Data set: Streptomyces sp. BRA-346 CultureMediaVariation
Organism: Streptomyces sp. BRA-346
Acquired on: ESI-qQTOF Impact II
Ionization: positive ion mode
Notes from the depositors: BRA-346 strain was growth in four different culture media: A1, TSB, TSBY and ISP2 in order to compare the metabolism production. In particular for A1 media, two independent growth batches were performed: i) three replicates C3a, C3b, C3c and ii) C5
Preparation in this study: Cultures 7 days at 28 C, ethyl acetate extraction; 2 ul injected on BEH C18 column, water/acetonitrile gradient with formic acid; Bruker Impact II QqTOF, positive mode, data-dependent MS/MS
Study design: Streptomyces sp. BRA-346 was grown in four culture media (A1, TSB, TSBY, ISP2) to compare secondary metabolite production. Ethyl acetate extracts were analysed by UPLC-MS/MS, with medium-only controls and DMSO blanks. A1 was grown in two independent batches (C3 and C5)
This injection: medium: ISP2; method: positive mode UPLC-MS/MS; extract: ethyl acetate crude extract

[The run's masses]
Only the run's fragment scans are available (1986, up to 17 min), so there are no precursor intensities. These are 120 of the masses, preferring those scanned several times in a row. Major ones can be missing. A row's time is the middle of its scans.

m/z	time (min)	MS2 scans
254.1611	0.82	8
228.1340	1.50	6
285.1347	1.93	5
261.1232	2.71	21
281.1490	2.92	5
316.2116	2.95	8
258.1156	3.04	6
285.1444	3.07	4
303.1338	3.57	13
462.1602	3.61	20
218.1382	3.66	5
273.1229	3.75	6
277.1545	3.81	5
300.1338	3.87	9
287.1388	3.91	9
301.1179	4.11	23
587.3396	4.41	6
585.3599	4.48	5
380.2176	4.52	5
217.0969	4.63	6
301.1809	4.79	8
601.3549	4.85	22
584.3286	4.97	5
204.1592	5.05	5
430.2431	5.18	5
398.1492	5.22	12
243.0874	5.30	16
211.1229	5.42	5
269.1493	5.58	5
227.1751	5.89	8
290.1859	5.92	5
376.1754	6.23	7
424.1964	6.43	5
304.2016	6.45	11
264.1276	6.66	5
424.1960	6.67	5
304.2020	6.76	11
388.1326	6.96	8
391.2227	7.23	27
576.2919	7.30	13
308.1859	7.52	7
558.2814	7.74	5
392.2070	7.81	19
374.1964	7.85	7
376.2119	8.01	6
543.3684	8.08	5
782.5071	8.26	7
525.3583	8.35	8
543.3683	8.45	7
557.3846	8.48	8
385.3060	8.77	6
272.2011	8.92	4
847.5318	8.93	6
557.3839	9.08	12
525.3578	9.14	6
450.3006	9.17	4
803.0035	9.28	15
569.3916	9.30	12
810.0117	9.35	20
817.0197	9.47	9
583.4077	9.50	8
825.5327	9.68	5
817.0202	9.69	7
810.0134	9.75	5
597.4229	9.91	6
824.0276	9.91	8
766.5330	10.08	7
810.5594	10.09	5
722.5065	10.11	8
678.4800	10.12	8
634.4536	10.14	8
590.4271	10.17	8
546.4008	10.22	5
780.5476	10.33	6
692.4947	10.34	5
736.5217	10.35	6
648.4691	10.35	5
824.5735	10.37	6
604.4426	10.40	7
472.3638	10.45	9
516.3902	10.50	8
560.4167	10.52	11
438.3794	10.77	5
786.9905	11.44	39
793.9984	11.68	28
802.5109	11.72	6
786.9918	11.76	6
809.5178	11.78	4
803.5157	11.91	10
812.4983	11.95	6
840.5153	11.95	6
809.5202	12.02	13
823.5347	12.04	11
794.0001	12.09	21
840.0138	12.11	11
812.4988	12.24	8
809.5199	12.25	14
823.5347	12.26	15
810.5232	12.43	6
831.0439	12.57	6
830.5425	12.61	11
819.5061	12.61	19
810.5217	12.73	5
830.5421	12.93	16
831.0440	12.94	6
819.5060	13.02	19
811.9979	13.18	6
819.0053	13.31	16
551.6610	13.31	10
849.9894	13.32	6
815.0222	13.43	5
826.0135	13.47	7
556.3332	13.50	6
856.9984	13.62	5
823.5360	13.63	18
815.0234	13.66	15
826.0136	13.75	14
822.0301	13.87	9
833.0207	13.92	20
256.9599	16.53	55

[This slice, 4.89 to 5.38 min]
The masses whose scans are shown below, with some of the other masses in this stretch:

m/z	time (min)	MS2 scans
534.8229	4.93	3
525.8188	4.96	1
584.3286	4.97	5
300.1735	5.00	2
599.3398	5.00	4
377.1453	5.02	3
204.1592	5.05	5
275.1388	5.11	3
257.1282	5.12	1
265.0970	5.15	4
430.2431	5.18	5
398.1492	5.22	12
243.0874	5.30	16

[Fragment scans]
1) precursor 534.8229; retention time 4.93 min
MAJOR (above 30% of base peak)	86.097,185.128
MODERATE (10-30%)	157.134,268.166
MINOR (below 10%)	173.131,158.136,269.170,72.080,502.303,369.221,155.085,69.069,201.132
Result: Small ions: 157.134 C8H17N2O+, 86.097 C5H12N+.

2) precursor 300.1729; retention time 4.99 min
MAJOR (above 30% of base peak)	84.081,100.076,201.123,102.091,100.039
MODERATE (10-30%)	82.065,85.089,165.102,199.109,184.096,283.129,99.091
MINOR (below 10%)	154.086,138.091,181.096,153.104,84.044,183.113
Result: Small ions: 100.039 C4H6NO2+, 99.091 C5H11N2+, 84.081 C5H10N+, 84.044 C4H6NO+, 82.065 C5H8N+.

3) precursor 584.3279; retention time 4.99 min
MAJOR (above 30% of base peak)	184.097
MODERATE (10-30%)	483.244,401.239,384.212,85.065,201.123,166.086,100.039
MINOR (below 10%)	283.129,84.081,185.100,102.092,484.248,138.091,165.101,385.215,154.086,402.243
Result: C27H46N5O9+; most likely C27H45N5O9 as [M+H]+. No structure assigned.
Peak formulas, by exact mass: 483.244 C22H35N4O8+; 401.239 C18H33N4O6+; 384.212 C18H30N3O6+; 283.129 C13H19N2O5+; 201.123 C9H17N2O3+; 184.097 C9H14NO3+; 166.086 C9H12NO2+; 165.101 C9H13N2O+; 138.091 C8H12NO+; 102.092 C5H12NO+; 100.039 C4H6NO2+; 85.065 C5H9O+; 84.081 C5H10N+

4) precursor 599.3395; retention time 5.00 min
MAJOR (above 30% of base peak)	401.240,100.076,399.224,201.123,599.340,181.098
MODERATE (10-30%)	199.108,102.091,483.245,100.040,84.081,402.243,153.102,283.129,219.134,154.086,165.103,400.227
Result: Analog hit: desmethylenylnocardamine | O=C1CCC(=O)N(O)CCCCCNC(=O)CCC(=O)N(O)CCCCNC(=O)CCC(=O)N(O)CCCCCN1 | [M+H]+ | delta +12.0000 | +C. Formula C27H46N6O9, [M+H]+. The scaffold is a hypothesis.
Peak formulas, by exact mass: 599.340 C27H47N6O9+ precursor; 401.240 C18H33N4O6+; 399.224 C18H31N4O6+; 201.123 C9H17N2O3+; 199.108 C9H15N2O3+; 181.098 C9H13N2O2+; 165.103 C9H13N2O+; 154.086 C8H12NO2+; 102.091 C5H12NO+; 100.076 C5H10NO+; 100.040 C4H6NO2+; 84.081 C5H10N+

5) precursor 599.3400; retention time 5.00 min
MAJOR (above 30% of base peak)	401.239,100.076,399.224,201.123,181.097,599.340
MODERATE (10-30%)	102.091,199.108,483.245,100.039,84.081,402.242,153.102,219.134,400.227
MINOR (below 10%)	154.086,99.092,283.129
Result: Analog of desmethylenylnocardamine (O=C1CCC(=O)N(O)CCCCCNC(=O)CCC(=O)N(O)CCCCNC(=O)CCC(=O)N(O)CCCCCN1); mass difference +12.0000, +C. So [M+H]+ of C27H46N6O9. The formula is firmer than the structure.
Peak formulas, by exact mass: 599.340 C27H47N6O9+ precursor; 401.239 C18H33N4O6+; 399.224 C18H31N4O6+; 219.134 C9H19N2O4+; 201.123 C9H17N2O3+; 199.108 C9H15N2O3+; 181.097 C9H13N2O2+; 154.086 C8H12NO2+; 102.091 C5H12NO+; 100.076 C5H10NO+; 100.039 C4H6NO2+; 84.081 C5H10N+

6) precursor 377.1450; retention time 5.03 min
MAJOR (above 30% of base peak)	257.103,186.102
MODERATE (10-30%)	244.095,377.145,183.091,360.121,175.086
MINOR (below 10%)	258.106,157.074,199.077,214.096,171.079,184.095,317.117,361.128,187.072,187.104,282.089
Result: [M+H]+ of C17H20N4O6; best candidate, uncertain: Riboflavin, Cc1cc2nc3c(=O)[nH]c(=O)nc-3n(CC(O)C(O)C(O)CO)c2cc1C.
Peak formulas, by exact mass: 377.145 C17H21N4O6+ precursor; 360.121 C17H18N3O6+ (NH3 lost); 214.096 C12H12N3O+; 199.077 C13H11O2+; 186.102 C11H12N3+; 183.091 C12H11N2+; 175.086 C10H11N2O+
Structure candidates for C17H20N4O6 [M+H]+, most likely first: 0.61 Riboflavin, Cc1cc2nc3c(=O)[nH]c(=O)nc-3n(CC(O)C(O)C(O)CO)c2cc1C; 0.08 Cc1cc(CC(O)C(O)C(O)CO)c2nc3[nH]c(=O)[nH]c(=O)c3nc2c1C; 0.31 none of these

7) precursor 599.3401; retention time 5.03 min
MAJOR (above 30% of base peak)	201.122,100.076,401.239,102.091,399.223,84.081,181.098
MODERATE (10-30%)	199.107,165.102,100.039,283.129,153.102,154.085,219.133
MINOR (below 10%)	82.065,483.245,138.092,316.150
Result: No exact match. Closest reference: desmethylenylnocardamine, O=C1CCC(=O)N(O)CCCCCNC(=O)CCC(=O)N(O)CCCCNC(=O)CCC(=O)N(O)CCCCCN1 ([M+H]+ 587.3399), shifted by +12.0000 (+C). That gives C27H46N6O9 ([M+H]+). Treat the relationship as a lead only.
Peak formulas, by exact mass: 401.239 C18H33N4O6+; 399.223 C18H31N4O6+; 219.133 C9H19N2O4+; 199.107 C9H15N2O3+; 181.098 C9H13N2O2+; 165.102 C9H13N2O+; 154.085 C6H10N4O+•; 138.092 C8H12NO+; 102.091 C5H12NO+; 100.076 C5H10NO+; 100.039 C4H6NO2+; 84.081 C5H10N+; 82.065 C5H8N+

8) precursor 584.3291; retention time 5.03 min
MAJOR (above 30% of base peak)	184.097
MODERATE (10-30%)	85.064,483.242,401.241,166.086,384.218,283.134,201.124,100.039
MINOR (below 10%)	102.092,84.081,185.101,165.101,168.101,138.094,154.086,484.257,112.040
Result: Ion formula probably C27H46N5O9+.
Peak formulas, by exact mass: 483.242 C22H35N4O8+; 401.241 C18H33N4O6+; 283.134 C18H19O3+; 201.124 C9H17N2O3+; 184.097 C9H14NO3+; 166.086 C9H12NO2+; 102.092 C5H12NO+; 100.039 C4H6NO2+; 85.064 C5H9O+; 84.081 C5H10N+

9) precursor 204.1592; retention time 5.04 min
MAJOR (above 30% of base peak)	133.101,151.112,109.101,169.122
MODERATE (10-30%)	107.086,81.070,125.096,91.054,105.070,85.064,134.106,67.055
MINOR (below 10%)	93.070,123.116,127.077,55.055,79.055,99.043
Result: C10H22NO3+; most likely C10H18O3 as [M+NH4]+. No structure assigned.
Peak formulas, by exact mass: 169.122 C10H17O2+ (H2O + NH3 lost); 151.112 C10H15O+ (2 H2O + NH3 lost); 133.101 C10H13+; 125.096 C8H13O+; 123.116 C9H15+; 109.101 C8H13+; 107.086 C8H11+; 105.070 C8H9+; 99.043 C5H7O2+; 93.070 C7H9+; 91.054 C7H7+; 85.064 C5H9O+; 81.070 C6H9+; 79.055 C6H7+; 67.055 C5H7+; 55.055 C4H7+

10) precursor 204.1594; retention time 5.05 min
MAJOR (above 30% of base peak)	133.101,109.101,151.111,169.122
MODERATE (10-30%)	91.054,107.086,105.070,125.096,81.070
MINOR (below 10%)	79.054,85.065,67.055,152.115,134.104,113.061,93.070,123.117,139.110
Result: C10H22NO3+; most likely C10H18O3 as [M+NH4]+. No structure assigned.
Peak formulas, by exact mass: 169.122 C10H17O2+ (H2O + NH3 lost); 151.111 C10H15O+ (2 H2O + NH3 lost); 133.101 C10H13+; 125.096 C8H13O+; 123.117 C9H15+; 109.101 C8H13+; 107.086 C8H11+; 105.070 C8H9+; 93.070 C7H9+; 91.054 C7H7+; 85.065 C5H9O+; 81.070 C6H9+; 79.054 C6H7+; 67.055 C5H7+

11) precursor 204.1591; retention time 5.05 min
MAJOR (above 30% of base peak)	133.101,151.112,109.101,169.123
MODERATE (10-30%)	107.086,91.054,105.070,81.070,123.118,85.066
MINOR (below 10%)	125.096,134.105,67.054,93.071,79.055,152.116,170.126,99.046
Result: C10H22NO3+; most likely C10H18O3 as [M+NH4]+. No structure assigned.
Peak formulas, by exact mass: 169.123 C10H17O2+ (H2O + NH3 lost); 151.112 C10H15O+ (2 H2O + NH3 lost); 133.101 C10H13+; 125.096 C8H13O+; 123.118 C9H15+; 109.101 C8H13+; 107.086 C8H11+; 105.070 C8H9+; 93.071 C7H9+; 91.054 C7H7+; 85.066 C5H9O+; 81.070 C6H9+; 79.055 C6H7+; 67.054 C5H7+

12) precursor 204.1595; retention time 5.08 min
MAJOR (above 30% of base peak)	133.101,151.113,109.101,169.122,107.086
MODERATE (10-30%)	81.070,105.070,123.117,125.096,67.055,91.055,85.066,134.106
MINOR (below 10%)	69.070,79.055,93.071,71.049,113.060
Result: C10H22NO3+; most likely C10H18O3 as [M+NH4]+. No structure assigned.
Peak formulas, by exact mass: 169.122 C10H17O2+ (H2O + NH3 lost); 151.113 C10H15O+ (2 H2O + NH3 lost); 133.101 C10H13+; 125.096 C8H13O+; 123.117 C9H15+; 109.101 C8H13+; 107.086 C8H11+; 105.070 C8H9+; 93.071 C7H9+; 91.055 C7H7+; 85.066 C5H9O+; 81.070 C6H9+; 79.055 C6H7+; 71.049 C4H7O+; 69.070 C5H9+; 67.055 C5H7+

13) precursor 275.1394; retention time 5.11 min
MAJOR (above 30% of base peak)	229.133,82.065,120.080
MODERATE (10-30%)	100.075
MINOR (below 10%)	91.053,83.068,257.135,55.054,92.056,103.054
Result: C15H19N2O3+; most likely C15H18N2O3 as [M+H]+. No structure assigned. Likely class: Carboxylic acids and derivatives.
Peak formulas, by exact mass: 229.133 C14H17N2O+ (CH2O2 lost); 120.080 C8H10N+; 103.054 C8H7+; 100.075 C5H10NO+; 91.053 C7H7+; 82.065 C5H8N+; 55.054 C4H7+

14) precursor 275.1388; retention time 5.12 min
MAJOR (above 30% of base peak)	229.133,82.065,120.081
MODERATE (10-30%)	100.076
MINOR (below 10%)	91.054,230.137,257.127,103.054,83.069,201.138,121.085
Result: C15H19N2O3+; most likely C15H18N2O3 as [M+H]+. No structure assigned. Likely class: Carboxylic acids and derivatives.
Peak formulas, by exact mass: 257.127 C15H17N2O2+ (H2O lost); 229.133 C14H17N2O+ (CH2O2 lost); 120.081 C8H10N+; 103.054 C8H7+; 100.076 C5H10NO+; 91.054 C7H7+; 82.065 C5H8N+

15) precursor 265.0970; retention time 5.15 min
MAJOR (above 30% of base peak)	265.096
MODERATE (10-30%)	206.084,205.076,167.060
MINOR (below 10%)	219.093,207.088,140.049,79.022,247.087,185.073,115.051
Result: Likely Perlolyrine, OCc1ccc(-c2nccc3c2[nH]c2ccccc23)o1 (C16H12N2O2, [M+H]+).
Peak formulas, by exact mass: 265.096 C16H13N2O2+ precursor; 247.087 C16H11N2O+ (H2O lost); 219.093 C15H11N2+ (CH2O2 lost); 206.084 C14H10N2+•; 205.076 C14H9N2+ (C2H4O2 lost); 167.060 C11H7N2+ (piece *c1nccc2c1[nH]c1ccccc12); 140.049 C10H6N+
Structure candidates for C16H12N2O2 [M+H]+, most likely first: 0.77 Perlolyrine, OCc1ccc(-c2nccc3c2[nH]c2ccccc23)o1; 0.03 [2-(9H-pyrido[3,4-b]indol-1-yl)furan-3-yl]methanol, OCc1ccoc1-c1nccc2c1[nH]c1ccccc12; 0.20 none of these

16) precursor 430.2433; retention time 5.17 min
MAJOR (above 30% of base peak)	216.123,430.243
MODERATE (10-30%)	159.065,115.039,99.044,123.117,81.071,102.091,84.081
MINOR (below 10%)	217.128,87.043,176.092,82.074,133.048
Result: Likely COC(=O)CCC(=O)OCCN1C(C)(C)CC(OC(=O)CCC(=O)OC)CC1(C)C (C21H35NO8, [M+H]+). Likely class: Carboxylic acids and derivatives.
Peak formulas, by exact mass: 430.243 C21H36NO8+ precursor; 216.123 C10H18NO4+; 159.065 C7H11O4+ (piece *CCOC(=O)CCC(=O)OC); 123.117 C9H15+; 115.039 C5H7O3+ (piece *C(=O)CCC(=O)OC); 102.091 C5H12NO+; 99.044 C5H7O2+; 84.081 C5H10N+ tetrahydropyridinium (piperidine type); 81.071 C6H9+
Structure candidates for C21H35NO8 [M+H]+, most likely first: 0.77 COC(=O)CCC(=O)OCCN1C(C)(C)CC(OC(=O)CCC(=O)OC)CC1(C)C; 0.23 none of these

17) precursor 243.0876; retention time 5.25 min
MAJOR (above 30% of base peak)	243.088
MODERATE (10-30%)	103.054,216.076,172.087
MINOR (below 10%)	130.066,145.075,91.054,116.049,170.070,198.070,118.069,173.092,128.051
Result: C12H10N4O2, seen as [M+H]+. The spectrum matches lumichrome, Cc1cc2nc3[nH]c(=O)[nH]c(=O)c3nc2cc1C (MSI level 2). (Organoheterocyclic compounds > Pteridines and derivatives).
Peak formulas, by exact mass: 243.088 C12H11N4O2+ precursor; 216.076 C11H10N3O2+ (HCN lost); 172.087 C10H10N3+ (C2HNO2 lost); 145.075 C9H9N2+ (C3H2N2O2 lost); 130.066 C9H8N+; 116.049 C8H6N+; 103.054 C8H7+; 91.054 C7H7+

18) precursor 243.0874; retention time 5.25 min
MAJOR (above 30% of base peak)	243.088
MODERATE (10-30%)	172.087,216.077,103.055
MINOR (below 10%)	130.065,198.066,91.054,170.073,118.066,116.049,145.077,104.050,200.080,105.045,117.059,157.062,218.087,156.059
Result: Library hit: lumichrome; C12H10N4O2; [M+H]+; Cc1cc2nc3[nH]c(=O)[nH]c(=O)c3nc2cc1C. Belongs to Pteridines and derivatives.
Peak formulas, by exact mass: 243.088 C12H11N4O2+ precursor; 216.077 C11H10N3O2+ (HCN lost); 198.066 C11H8N3O+ (CH3NO lost); 172.087 C10H10N3+ (C2HNO2 lost); 145.077 C9H9N2+ (C3H2N2O2 lost); 130.065 C9H8N+; 118.066 C8H8N+; 116.049 C8H6N+; 104.050 C7H6N+; 103.055 C8H7+; 91.054 C7H7+

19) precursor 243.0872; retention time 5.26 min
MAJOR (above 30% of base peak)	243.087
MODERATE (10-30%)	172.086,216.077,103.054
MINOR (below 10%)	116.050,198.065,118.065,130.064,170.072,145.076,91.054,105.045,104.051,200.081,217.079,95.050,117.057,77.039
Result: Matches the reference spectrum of lumichrome. Formula C12H10N4O2, ion [M+H]+, structure Cc1cc2nc3[nH]c(=O)[nH]c(=O)c3nc2cc1C. Belongs to Pteridines and derivatives.
Peak formulas, by exact mass: 243.087 C12H11N4O2+ precursor; 216.077 C11H10N3O2+ (HCN lost); 200.081 C11H10N3O+ (HNCO lost); 198.065 C11H8N3O+ (CH3NO lost); 172.086 C10H10N3+ (C2HNO2 lost); 145.076 C9H9N2+ (C3H2N2O2 lost); 130.064 C9H8N+; 118.065 C8H8N+; 116.050 C8H6N+; 103.054 C8H7+; 95.050 C6H7O+; 91.054 C7H7+

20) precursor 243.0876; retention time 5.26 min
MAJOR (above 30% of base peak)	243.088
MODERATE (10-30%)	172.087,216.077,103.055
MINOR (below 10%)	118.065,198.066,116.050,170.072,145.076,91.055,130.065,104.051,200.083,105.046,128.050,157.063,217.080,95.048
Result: [M+H]+, C12H10N4O2, Cc1cc2nc3[nH]c(=O)[nH]c(=O)c3nc2cc1C, lumichrome [level 2]. Class: Pteridines and derivatives.
Peak formulas, by exact mass: 243.088 C12H11N4O2+ precursor; 216.077 C11H10N3O2+ (HCN lost); 200.083 C11H10N3O+ (HNCO lost); 198.066 C11H8N3O+ (CH3NO lost); 172.087 C10H10N3+ (C2HNO2 lost); 170.072 C10H8N3+ (C2H3NO2 lost); 145.076 C9H9N2+ (C3H2N2O2 lost); 130.065 C9H8N+; 118.065 C8H8N+; 116.050 C8H6N+; 103.055 C8H7+; 95.048 C6H7O+; 91.055 C7H7+

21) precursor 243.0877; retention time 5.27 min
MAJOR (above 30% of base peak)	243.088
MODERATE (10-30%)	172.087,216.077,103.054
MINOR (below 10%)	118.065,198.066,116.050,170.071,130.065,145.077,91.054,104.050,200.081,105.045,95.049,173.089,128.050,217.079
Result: Level 2: lumichrome | C12H10N4O2 | [M+H]+ | Cc1cc2nc3[nH]c(=O)[nH]c(=O)c3nc2cc1C. Compound class: Pteridines and derivatives.
Peak formulas, by exact mass: 243.088 C12H11N4O2+ precursor; 216.077 C11H10N3O2+ (HCN lost); 200.081 C11H10N3O+ (HNCO lost); 198.066 C11H8N3O+ (CH3NO lost); 172.087 C10H10N3+ (C2HNO2 lost); 170.071 C10H8N3+ (C2H3NO2 lost); 145.077 C9H9N2+ (C3H2N2O2 lost); 130.065 C9H8N+; 118.065 C8H8N+; 116.050 C8H6N+; 104.050 C7H6N+; 103.054 C8H7+; 95.049 C6H7O+; 91.054 C7H7+

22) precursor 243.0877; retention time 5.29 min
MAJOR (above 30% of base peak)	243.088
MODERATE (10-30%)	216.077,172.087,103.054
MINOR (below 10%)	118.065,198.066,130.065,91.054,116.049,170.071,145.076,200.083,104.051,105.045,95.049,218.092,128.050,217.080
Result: [M+H]+ of lumichrome (C12H10N4O2); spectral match. Cc1cc2nc3[nH]c(=O)[nH]c(=O)c3nc2cc1C. Class: Organoheterocyclic compounds > Pteridines and derivatives.
Peak formulas, by exact mass: 243.088 C12H11N4O2+ precursor; 216.077 C11H10N3O2+ (HCN lost); 200.083 C11H10N3O+ (HNCO lost); 198.066 C11H8N3O+ (CH3NO lost); 172.087 C10H10N3+ (C2HNO2 lost); 170.071 C10H8N3+ (C2H3NO2 lost); 145.076 C9H9N2+ (C3H2N2O2 lost); 130.065 C9H8N+; 118.065 C8H8N+; 116.049 C8H6N+; 103.054 C8H7+; 95.049 C6H7O+; 91.054 C7H7+

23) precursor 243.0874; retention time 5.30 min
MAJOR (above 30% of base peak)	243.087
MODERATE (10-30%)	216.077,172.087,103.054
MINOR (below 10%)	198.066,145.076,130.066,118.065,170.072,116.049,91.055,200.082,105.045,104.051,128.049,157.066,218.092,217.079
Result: Level 2: lumichrome | C12H10N4O2 | [M+H]+ | Cc1cc2nc3[nH]c(=O)[nH]c(=O)c3nc2cc1C. Belongs to Organoheterocyclic compounds > Pteridines and derivatives.
Peak formulas, by exact mass: 243.087 C12H11N4O2+ precursor; 216.077 C11H10N3O2+ (HCN lost); 200.082 C11H10N3O+ (HNCO lost); 198.066 C11H8N3O+ (CH3NO lost); 172.087 C10H10N3+ (C2HNO2 lost); 170.072 C10H8N3+ (C2H3NO2 lost); 145.076 C9H9N2+ (C3H2N2O2 lost); 130.066 C9H8N+; 118.065 C8H8N+; 116.049 C8H6N+; 103.054 C8H7+; 91.055 C7H7+

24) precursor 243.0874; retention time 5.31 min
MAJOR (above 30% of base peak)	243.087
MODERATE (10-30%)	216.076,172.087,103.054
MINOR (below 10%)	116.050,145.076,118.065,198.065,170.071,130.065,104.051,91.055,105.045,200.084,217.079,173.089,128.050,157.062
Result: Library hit: lumichrome; C12H10N4O2; [M+H]+; Cc1cc2nc3[nH]c(=O)[nH]c(=O)c3nc2cc1C. Class: Organoheterocyclic compounds > Pteridines and derivatives.
Peak formulas, by exact mass: 243.087 C12H11N4O2+ precursor; 216.076 C11H10N3O2+ (HCN lost); 198.065 C11H8N3O+ (CH3NO lost); 172.087 C10H10N3+ (C2HNO2 lost); 170.071 C10H8N3+ (C2H3NO2 lost); 145.076 C9H9N2+ (C3H2N2O2 lost); 130.065 C9H8N+; 118.065 C8H8N+; 116.050 C8H6N+; 103.054 C8H7+; 91.055 C7H7+

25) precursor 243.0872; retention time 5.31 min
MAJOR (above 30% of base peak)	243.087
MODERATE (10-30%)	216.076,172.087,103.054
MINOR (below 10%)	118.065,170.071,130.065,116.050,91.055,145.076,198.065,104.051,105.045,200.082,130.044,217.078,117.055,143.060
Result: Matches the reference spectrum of lumichrome. Formula C12H10N4O2, ion [M+H]+, structure c1c(C)c(C)cc2nc3c(=O)[nH]c(=O)[nH]c3nc12. Belongs to Organoheterocyclic compounds > Pteridines and derivatives.
Peak formulas, by exact mass: 243.087 C12H11N4O2+ precursor; 216.076 C11H10N3O2+ (HCN lost); 200.082 C11H10N3O+ (HNCO lost); 198.065 C11H8N3O+ (CH3NO lost); 172.087 C10H10N3+ (C2HNO2 lost); 170.071 C10H8N3+ (C2H3NO2 lost); 145.076 C9H9N2+ (C3H2N2O2 lost); 143.060 C9H7N2+; 130.065 C9H8N+; 118.065 C8H8N+; 116.050 C8H6N+; 103.054 C8H7+; 91.055 C7H7+

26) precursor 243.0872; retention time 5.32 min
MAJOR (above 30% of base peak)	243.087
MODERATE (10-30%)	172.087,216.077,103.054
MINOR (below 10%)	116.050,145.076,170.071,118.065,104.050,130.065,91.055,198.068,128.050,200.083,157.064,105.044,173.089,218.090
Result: lumichrome, C12H10N4O2, [M+H]+, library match (level 2). SMILES Cc1cc2nc3[nH]c(=O)[nH]c(=O)c3nc2cc1C. (Pteridines and derivatives).
Peak formulas, by exact mass: 243.087 C12H11N4O2+ precursor; 216.077 C11H10N3O2+ (HCN lost); 172.087 C10H10N3+ (C2HNO2 lost); 170.071 C10H8N3+ (C2H3NO2 lost); 145.076 C9H9N2+ (C3H2N2O2 lost); 130.065 C9H8N+; 118.065 C8H8N+; 116.050 C8H6N+; 104.050 C7H6N+; 103.054 C8H7+

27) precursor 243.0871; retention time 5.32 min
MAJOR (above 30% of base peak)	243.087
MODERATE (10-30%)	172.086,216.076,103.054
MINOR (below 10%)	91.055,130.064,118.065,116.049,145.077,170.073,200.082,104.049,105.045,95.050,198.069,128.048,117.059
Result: C12H10N4O2, seen as [M+H]+. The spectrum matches lumichrome, Cc1cc2nc3[nH]c(=O)[nH]c(=O)c3nc2cc1C (MSI level 2). A positional isomer or stereoisomer could give the same spectrum. Compound class: Pteridines and derivatives.
Peak formulas, by exact mass: 243.087 C12H11N4O2+ precursor; 216.076 C11H10N3O2+ (HCN lost); 200.082 C11H10N3O+ (HNCO lost); 172.086 C10H10N3+ (C2HNO2 lost); 118.065 C8H8N+; 116.049 C8H6N+; 104.049 C7H6N+; 103.054 C8H7+; 95.050 C6H7O+; 91.055 C7H7+

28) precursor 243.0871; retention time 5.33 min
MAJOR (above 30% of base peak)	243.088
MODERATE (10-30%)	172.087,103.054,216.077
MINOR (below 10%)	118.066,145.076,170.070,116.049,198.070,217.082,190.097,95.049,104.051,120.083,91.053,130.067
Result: Level 2: lumichrome | C12H10N4O2 | [M+H]+ | Cc1cc2nc3[nH]c(=O)[nH]c(=O)c3nc2cc1C. Compound class: Organoheterocyclic compounds > Pteridines and derivatives.
Peak formulas, by exact mass: 243.088 C12H11N4O2+ precursor; 216.077 C11H10N3O2+ (HCN lost); 172.087 C10H10N3+ (C2HNO2 lost); 145.076 C9H9N2+ (C3H2N2O2 lost); 116.049 C8H6N+; 104.051 C7H6N+; 103.054 C8H7+; 95.049 C6H7O+

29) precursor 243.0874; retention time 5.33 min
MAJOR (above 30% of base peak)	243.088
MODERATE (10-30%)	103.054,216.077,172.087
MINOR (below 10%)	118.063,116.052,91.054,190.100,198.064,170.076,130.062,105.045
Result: Level 3: C12H10N4O2 | [M+H]+ | lumichrome or isomer | Cc1cc2nc3[nH]c(=O)[nH]c(=O)c3nc2cc1C. (Organoheterocyclic compounds / Pteridines and derivatives).
Peak formulas, by exact mass: 243.088 C12H11N4O2+ precursor; 216.077 C11H10N3O2+ (HCN lost); 172.087 C10H10N3+ (C2HNO2 lost); 103.054 C8H7+; 91.054 C7H7+

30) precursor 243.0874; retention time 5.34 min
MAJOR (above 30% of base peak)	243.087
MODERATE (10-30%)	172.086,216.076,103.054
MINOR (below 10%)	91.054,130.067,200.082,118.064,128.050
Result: Level 3: C12H10N4O2 | [M+H]+ | lumichrome or isomer | Cc1cc2nc3[nH]c(=O)[nH]c(=O)c3nc2cc1C. Class: Organoheterocyclic compounds > Pteridines and derivatives.
Peak formulas, by exact mass: 243.087 C12H11N4O2+ precursor; 216.076 C11H10N3O2+ (HCN lost); 200.082 C11H10N3O+ (HNCO lost); 172.086 C10H10N3+ (C2HNO2 lost); 103.054 C8H7+; 91.054 C7H7+

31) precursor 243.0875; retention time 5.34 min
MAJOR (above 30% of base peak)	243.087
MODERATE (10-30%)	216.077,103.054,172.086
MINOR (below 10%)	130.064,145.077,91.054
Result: Level 3: C12H10N4O2 | [M+H]+ | lumichrome or isomer | Cc1cc2nc3[nH]c(=O)[nH]c(=O)c3nc2cc1C. Belongs to Organoheterocyclic compounds > Pteridines and derivatives.
Peak formulas, by exact mass: 243.087 C12H11N4O2+ precursor; 216.077 C11H10N3O2+ (HCN lost); 172.086 C10H10N3+ (C2HNO2 lost); 130.064 C9H8N+; 103.054 C8H7+; 91.054 C7H7+

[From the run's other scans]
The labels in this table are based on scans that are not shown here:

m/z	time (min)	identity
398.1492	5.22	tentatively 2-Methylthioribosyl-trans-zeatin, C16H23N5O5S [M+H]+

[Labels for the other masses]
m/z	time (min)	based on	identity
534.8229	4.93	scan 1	no label
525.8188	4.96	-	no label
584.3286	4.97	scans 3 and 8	probably C27H45N5O9 [M+H]+
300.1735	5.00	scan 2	no label
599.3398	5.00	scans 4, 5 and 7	probably C27H46N6O9 [M+H]+
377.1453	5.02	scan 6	tentatively Riboflavin, C17H20N4O6 [M+H]+
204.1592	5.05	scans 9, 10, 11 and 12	probably C10H18O3 [M+NH4]+
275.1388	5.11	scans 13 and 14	probably C15H18N2O3 [M+H]+
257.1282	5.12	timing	probably [M+H-H2O]+ of the molecule that gives 275.1388 (C15H18N2O3)
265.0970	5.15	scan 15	likely Perlolyrine, C16H12N2O2 [M+H]+
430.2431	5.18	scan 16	likely COC(=O)CCC(=O)OCCN1C(C)(C)CC(OC(=O)CCC(=O)OC)CC1(C)C, C21H35NO8 [M+H]+, usually a lab contaminant
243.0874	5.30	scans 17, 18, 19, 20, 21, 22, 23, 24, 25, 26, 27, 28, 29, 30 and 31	putatively lumichrome, C12H10N4O2 [M+H]+

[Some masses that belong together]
- At 5.11 min, 2 masses probably come from one molecule, C15H18N2O3: 275.1388 [M+H]+ and 257.1282 [M+H-H2O]+.